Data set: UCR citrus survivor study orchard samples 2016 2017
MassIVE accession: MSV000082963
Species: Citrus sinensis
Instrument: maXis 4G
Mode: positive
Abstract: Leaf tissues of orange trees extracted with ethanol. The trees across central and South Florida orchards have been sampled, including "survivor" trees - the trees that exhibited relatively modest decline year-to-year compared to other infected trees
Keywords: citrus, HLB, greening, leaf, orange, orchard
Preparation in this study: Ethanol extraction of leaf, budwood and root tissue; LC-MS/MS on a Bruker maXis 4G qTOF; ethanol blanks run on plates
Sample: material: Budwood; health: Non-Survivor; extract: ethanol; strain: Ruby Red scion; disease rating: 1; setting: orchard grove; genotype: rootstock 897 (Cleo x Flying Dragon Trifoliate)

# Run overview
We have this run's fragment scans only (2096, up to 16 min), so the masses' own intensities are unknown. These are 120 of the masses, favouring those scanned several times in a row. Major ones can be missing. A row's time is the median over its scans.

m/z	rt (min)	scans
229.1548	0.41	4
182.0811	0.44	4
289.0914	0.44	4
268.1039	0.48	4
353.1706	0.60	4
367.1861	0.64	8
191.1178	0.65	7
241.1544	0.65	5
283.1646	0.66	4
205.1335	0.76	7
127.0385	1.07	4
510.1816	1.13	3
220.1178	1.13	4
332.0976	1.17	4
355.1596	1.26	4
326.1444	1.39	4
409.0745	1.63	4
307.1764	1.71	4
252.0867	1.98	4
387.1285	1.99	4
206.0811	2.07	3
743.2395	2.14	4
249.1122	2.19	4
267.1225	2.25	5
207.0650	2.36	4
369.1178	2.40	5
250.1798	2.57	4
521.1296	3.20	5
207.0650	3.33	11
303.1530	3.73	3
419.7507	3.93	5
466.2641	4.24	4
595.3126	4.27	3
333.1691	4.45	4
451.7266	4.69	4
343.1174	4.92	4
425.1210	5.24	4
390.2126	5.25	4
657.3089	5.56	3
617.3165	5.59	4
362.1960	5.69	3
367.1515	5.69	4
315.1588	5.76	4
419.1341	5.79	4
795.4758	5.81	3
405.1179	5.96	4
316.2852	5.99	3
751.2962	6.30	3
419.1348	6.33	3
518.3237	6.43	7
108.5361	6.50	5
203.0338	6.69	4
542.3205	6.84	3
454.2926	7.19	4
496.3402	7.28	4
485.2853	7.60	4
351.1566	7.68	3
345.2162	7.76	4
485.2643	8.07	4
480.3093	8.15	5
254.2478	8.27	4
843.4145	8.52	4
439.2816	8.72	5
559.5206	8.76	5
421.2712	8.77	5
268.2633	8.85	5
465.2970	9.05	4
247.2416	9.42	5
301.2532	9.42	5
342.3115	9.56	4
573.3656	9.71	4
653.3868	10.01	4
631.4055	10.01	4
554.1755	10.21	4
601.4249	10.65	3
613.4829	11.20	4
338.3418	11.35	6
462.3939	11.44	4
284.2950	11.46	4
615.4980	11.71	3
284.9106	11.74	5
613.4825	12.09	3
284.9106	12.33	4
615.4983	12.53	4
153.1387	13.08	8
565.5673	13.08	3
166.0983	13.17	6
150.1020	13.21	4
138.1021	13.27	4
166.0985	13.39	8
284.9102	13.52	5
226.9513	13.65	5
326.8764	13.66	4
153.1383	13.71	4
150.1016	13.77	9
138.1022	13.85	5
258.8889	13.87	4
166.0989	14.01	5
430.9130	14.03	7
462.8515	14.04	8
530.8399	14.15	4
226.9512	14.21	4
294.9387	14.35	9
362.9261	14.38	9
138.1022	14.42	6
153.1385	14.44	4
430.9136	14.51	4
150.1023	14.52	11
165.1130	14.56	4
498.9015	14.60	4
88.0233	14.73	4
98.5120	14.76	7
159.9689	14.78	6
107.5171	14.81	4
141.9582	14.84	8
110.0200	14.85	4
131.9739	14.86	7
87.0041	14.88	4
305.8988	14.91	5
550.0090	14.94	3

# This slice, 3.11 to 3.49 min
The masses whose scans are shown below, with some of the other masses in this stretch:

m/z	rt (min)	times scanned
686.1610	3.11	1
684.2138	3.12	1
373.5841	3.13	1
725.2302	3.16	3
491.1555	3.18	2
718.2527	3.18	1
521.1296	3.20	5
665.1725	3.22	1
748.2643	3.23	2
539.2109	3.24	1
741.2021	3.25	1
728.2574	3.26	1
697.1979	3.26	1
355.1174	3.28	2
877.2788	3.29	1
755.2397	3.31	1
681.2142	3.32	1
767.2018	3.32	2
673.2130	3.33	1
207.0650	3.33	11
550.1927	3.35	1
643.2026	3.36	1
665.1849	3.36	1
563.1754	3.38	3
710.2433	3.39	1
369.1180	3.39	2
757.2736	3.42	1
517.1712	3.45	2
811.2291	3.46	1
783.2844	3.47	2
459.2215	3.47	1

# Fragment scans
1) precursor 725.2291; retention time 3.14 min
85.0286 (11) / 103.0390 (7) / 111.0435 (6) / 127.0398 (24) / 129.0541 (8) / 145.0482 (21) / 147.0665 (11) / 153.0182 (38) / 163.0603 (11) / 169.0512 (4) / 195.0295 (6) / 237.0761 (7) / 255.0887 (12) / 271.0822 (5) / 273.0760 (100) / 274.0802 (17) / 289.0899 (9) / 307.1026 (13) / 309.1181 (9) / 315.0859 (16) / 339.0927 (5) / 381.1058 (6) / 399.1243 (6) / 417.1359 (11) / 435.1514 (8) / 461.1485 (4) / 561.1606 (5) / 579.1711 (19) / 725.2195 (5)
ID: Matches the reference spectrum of Melitidin. Formula C33H40O18, ion [M+H]+, structure CC1OC(OC2C(Oc3cc(O)c4c(c3)OC(c3ccc(O)cc3)CC4=O)OC(COC(=O)CC(C)(O)CC(=O)O)C(O)C2O)C(O)C(O)C1O. Isomers are not excluded. (Flavonoids).
Peak formulas, by exact mass:
- 725.2195: C33H41O18+ precursor
- 579.1711: C27H31O14+
- 561.1606: C27H29O13+
- 315.0859: C17H15O6+
- 307.1026: C12H19O9+
- 273.0760: C15H13O5+
- 237.0761: C12H13O5+
- 195.0295: C9H7O5+
- 163.0603: C6H11O5+
- 153.0182: C7H5O4+
- 129.0541: C6H9O3+
- 127.0398: C6H7O3+
- 111.0435: C6H7O2+
- 103.0390: C4H7O3+
- 85.0286: C4H5O2+

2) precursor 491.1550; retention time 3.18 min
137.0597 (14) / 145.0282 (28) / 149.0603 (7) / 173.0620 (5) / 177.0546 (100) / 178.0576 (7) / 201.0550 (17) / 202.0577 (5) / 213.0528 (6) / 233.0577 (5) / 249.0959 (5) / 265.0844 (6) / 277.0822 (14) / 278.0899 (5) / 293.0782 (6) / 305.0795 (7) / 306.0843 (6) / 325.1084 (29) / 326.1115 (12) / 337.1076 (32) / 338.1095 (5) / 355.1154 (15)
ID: Tentative composition C24H27O11+. Likely class: Cinnamic acids and derivatives.
Peak formulas, by exact mass:
- 337.1076: C20H17O5+
- 249.0959: C10H17O7+
- 201.0550: C12H9O3+
- 177.0546: C10H9O3+
- 149.0603: C9H9O2+
- 145.0282: C9H5O2+
- 137.0597: C8H9O2+

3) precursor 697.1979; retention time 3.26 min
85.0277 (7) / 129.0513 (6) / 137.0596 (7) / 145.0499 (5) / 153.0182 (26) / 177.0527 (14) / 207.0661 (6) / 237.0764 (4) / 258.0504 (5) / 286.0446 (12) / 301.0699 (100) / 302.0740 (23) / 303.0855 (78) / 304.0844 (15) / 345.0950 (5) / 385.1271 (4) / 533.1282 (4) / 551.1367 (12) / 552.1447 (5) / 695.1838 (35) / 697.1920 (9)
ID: C31H37O18+; most likely C31H36O18 as [M+H]+. No structure assigned. Likely class: Flavonoids.
Peak formulas, by exact mass:
- 697.1920: C31H37O18+ precursor
- 533.1282: C25H25O13+
- 385.1271: C21H21O7+
- 303.0855: C16H15O6+
- 301.0699: C16H13O6+
- 237.0764: C12H13O5+
- 153.0182: C7H5O4+
- 145.0499: C6H9O4+
- 137.0596: C8H9O2+
- 85.0277: C4H5O2+
Structure candidates for C31H36O18 [M+H]+, most likely first:
- COc1ccc(C2CC(=O)c3c(O)cc(OC4OC(COC(=O)CC(=O)O)C(O)C(O)C4OC4OC(C)C(O)C(O)C4O)cc3O2)cc1O (in silico) 0.15
- COc1cc(C2CC(=O)c3c(O)cc(OC4OC(COC(=O)CC(=O)O)C(O)C(O)C4OC4OC(C)C(O)C(O)C4O)cc3O2)ccc1O (in silico) 0.04
- other 0.81

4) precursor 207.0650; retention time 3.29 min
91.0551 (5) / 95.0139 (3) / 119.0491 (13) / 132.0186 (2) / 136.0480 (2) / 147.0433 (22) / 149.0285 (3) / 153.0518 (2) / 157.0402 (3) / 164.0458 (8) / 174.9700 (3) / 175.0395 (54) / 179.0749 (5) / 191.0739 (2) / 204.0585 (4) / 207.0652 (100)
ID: [M+H-H2O]+ of C11H12O5, probably Sinapic acid, COc1cc(C=CC(=O)O)cc(OC)c1O. Likely class: Cinnamic acids and derivatives. A better scan would help confirm this.
Peak formulas, by exact mass:
- 207.0652: C11H11O4+ precursor
- 175.0395: C10H7O3+
- 164.0458: C9H8O3+•
- 147.0433: C9H7O2+ coumaroyl acylium
- 119.0491: C8H7O+
Structure candidates for C11H12O5 [M+H-H2O]+, most likely first:
- Sinapic acid, COc1cc(C=CC(=O)O)cc(OC)c1O 0.83
- other 0.17

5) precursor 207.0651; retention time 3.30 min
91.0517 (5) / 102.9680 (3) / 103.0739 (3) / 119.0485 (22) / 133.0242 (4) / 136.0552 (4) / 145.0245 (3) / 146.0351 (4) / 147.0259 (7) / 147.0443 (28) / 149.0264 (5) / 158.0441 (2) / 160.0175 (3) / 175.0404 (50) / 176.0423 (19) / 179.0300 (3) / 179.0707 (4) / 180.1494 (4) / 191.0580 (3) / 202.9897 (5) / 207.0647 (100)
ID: Composition C11H11O4+; not identified further. A better scan would help confirm this.

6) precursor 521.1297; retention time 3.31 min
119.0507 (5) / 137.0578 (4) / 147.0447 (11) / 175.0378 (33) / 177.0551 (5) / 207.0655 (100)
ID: Composition C24H25O13+; not identified further. A better scan would help confirm this.
Peak formulas, by exact mass:
- 207.0655: C11H11O4+
- 177.0551: C10H9O3+
- 175.0378: C10H7O3+
- 147.0447: C9H7O2+

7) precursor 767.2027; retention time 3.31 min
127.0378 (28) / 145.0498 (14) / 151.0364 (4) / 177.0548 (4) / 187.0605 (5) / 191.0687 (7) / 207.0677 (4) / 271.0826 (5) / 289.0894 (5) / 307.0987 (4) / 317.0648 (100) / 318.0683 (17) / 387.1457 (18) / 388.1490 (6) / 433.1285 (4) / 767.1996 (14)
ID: Tentative composition C34H39O20+. A better scan would help confirm this.
Peak formulas, by exact mass:
- 767.1996: C34H39O20+ precursor
- 433.1285: C25H21O7+
- 317.0648: C16H13O7+
- 187.0605: C8H11O5+
- 177.0548: C10H9O3+
- 145.0498: C6H9O4+

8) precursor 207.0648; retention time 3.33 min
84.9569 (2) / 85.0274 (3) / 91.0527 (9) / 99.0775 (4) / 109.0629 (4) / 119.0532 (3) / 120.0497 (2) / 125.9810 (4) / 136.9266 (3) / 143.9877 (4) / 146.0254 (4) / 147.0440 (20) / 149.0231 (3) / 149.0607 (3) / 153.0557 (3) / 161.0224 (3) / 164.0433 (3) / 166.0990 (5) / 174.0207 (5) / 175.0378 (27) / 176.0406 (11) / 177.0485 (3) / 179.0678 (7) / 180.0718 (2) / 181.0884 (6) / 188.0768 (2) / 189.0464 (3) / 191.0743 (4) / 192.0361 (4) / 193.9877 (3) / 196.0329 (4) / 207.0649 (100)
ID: Composition C11H11O4+; not identified further.

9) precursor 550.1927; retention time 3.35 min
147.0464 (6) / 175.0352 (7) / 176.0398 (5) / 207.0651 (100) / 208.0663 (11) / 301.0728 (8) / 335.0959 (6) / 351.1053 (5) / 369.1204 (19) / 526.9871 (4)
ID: C26H32NO12+; most likely C26H28O12 as [M+NH4]+. No structure assigned. A better scan would help confirm this.
Peak formulas, by exact mass:
- 369.1204: C20H19NO6+•
- 335.0959: C13H19O10+
- 207.0651: C11H11O4+
Structure candidates for C26H28O12 [M+NH4]+, most likely first:
- COc1cc(C=CC(=O)OCC2OC(OC(=O)C=Cc3ccc(O)cc3)C(O)C(O)C2O)cc(OC)c1O (in silico) 0.07
- COc1cc(C=CC(=O)OCC2OC(Oc3ccccc3C=CC(=O)O)C(O)C(O)C2O)cc(OC)c1O (in silico) 0.05
- other 0.88

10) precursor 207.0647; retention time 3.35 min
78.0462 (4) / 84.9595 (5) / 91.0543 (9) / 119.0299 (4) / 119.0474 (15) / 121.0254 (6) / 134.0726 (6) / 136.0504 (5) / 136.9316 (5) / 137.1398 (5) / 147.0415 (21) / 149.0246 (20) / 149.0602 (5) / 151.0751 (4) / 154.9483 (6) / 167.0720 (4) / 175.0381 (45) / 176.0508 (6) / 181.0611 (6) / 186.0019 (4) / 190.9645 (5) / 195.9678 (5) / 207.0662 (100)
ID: Composition C11H11O4+; not identified further.

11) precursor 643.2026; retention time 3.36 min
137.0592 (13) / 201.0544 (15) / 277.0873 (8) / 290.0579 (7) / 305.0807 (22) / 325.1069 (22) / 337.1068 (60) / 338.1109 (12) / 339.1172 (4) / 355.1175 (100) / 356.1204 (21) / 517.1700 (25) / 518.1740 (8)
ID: Composition C32H35O14+; not identified further. Likely class: 2-arylbenzofuran flavonoids.
Peak formulas, by exact mass:
- 517.1700: C26H29O11+
- 355.1175: C20H19O6+
- 337.1068: C20H17O5+
- 325.1069: C19H17O5+
- 305.0807: C19H13O4+
- 201.0544: C12H9O3+
- 137.0592: C8H9O2+

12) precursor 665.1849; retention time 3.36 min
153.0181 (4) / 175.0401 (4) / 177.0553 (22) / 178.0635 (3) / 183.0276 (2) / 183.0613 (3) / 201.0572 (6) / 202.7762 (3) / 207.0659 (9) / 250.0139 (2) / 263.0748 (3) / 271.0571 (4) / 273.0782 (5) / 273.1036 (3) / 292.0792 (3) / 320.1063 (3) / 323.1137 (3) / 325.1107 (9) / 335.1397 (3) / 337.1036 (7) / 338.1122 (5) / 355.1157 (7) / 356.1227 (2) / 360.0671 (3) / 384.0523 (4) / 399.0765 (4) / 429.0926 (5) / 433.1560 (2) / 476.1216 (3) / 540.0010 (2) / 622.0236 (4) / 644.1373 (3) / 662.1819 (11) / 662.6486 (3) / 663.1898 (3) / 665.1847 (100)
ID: Tentative composition C32H34NaO14+. This ion alone may not settle the call.
Peak formulas, by exact mass:
- 665.1847: C32H34NaO14+ precursor
- 429.0926: C23H18NaO7+
- 399.0765: C13H19O14+
- 384.0523: C12H16O14+•
- 356.1227: C18H21NaO6+•
- 355.1157: C18H20NaO6+
- 338.1122: C18H19NaO5+•
- 337.1036: C18H18NaO5+
- 335.1397: C23H20NaO+
- 325.1107: C10H22NaO10+
- 292.0792: C11H16O9+•
- 271.0571: C13H12NaO5+
- 207.0659: C11H11O4+
- 177.0553: C10H9O3+
- 153.0181: C7H5O4+

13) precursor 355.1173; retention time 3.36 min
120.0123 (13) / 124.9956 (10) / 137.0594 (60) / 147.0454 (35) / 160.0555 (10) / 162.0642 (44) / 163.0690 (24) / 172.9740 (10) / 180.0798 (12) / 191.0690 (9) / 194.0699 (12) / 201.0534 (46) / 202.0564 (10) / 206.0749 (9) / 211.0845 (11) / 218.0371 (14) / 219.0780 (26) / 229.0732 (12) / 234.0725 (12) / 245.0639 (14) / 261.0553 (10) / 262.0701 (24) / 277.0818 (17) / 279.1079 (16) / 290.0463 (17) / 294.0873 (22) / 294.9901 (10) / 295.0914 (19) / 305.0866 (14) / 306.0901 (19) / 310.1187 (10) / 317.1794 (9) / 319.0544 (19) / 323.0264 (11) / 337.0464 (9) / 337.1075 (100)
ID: C20H19O6+; most likely C20H18O6 as [M+H]+. No structure assigned.

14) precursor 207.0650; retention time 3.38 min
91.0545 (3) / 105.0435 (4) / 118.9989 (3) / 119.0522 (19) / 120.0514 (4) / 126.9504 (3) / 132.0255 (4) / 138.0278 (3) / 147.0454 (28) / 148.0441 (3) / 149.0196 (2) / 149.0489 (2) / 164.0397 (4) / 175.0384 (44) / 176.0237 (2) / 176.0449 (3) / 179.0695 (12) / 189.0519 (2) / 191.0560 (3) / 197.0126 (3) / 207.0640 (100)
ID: Composition C11H11O4+; not identified further. A better scan would help confirm this.
Peak formulas, by exact mass:
- 207.0640: C11H11O4+ precursor
- 179.0695: C10H11O3+
- 175.0384: C10H7O3+
- 91.0545: C7H7+

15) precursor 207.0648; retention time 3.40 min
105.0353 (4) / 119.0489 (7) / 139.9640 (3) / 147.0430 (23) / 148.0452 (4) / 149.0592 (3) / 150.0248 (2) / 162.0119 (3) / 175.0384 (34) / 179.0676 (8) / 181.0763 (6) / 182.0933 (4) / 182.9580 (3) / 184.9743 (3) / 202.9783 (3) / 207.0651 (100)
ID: C11H11O4+; most likely C11H10O4 as [M+H]+. No structure assigned. A better scan would help confirm this.
Peak formulas, by exact mass:
- 207.0651: C11H11O4+ precursor
- 175.0384: C10H7O3+
- 149.0592: C9H9O2+
- 147.0430: C9H7O2+
- 119.0489: C8H7O+

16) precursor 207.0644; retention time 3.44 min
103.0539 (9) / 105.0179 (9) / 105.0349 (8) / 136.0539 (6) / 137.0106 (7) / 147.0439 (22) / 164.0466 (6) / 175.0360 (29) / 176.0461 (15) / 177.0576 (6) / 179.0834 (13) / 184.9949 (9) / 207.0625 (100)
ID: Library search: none. No formula scored well. Losses from the precursor: C2H4O2 to 147.0439. Fragments with one fitting formula: 105.0179 C3H5O4+, 103.0539 C8H7+.

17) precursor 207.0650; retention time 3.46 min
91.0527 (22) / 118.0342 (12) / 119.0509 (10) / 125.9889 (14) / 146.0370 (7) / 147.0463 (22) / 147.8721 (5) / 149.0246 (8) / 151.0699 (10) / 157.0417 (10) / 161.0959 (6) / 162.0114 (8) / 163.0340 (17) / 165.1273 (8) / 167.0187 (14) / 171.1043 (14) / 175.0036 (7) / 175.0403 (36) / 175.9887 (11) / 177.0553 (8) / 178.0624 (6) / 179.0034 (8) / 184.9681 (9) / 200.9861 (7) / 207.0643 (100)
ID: Composition C11H11O4+; not identified further.

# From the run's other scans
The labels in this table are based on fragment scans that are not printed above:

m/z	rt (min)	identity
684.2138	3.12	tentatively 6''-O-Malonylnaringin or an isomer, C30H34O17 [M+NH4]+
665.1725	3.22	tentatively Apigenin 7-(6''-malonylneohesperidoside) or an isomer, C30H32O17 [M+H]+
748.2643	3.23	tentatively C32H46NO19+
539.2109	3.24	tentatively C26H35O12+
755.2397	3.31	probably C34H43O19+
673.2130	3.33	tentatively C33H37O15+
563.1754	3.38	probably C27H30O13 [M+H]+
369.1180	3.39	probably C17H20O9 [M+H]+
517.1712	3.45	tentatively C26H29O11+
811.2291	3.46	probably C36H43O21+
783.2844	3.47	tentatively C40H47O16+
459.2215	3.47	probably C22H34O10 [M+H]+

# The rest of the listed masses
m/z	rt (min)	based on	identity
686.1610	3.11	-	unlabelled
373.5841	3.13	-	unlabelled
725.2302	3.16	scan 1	putatively Melitidin or an isomer, C33H40O18 [M+H]+
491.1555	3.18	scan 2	tentatively C24H27O11+
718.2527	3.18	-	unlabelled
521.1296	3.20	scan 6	probably C24H25O13+
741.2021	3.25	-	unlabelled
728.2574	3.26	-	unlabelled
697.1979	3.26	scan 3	probably C31H36O18 [M+H]+
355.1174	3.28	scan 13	probably C20H18O6 [M+H]+
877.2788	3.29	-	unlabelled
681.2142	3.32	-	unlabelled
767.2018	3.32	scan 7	tentatively C34H39O20+
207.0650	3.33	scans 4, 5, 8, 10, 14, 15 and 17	likely Sinapic acid, C11H12O5 [M+H-H2O]+
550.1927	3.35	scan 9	probably C26H28O12 [M+NH4]+
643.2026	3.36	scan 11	C32H35O14+
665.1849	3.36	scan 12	tentatively C32H34NaO14+
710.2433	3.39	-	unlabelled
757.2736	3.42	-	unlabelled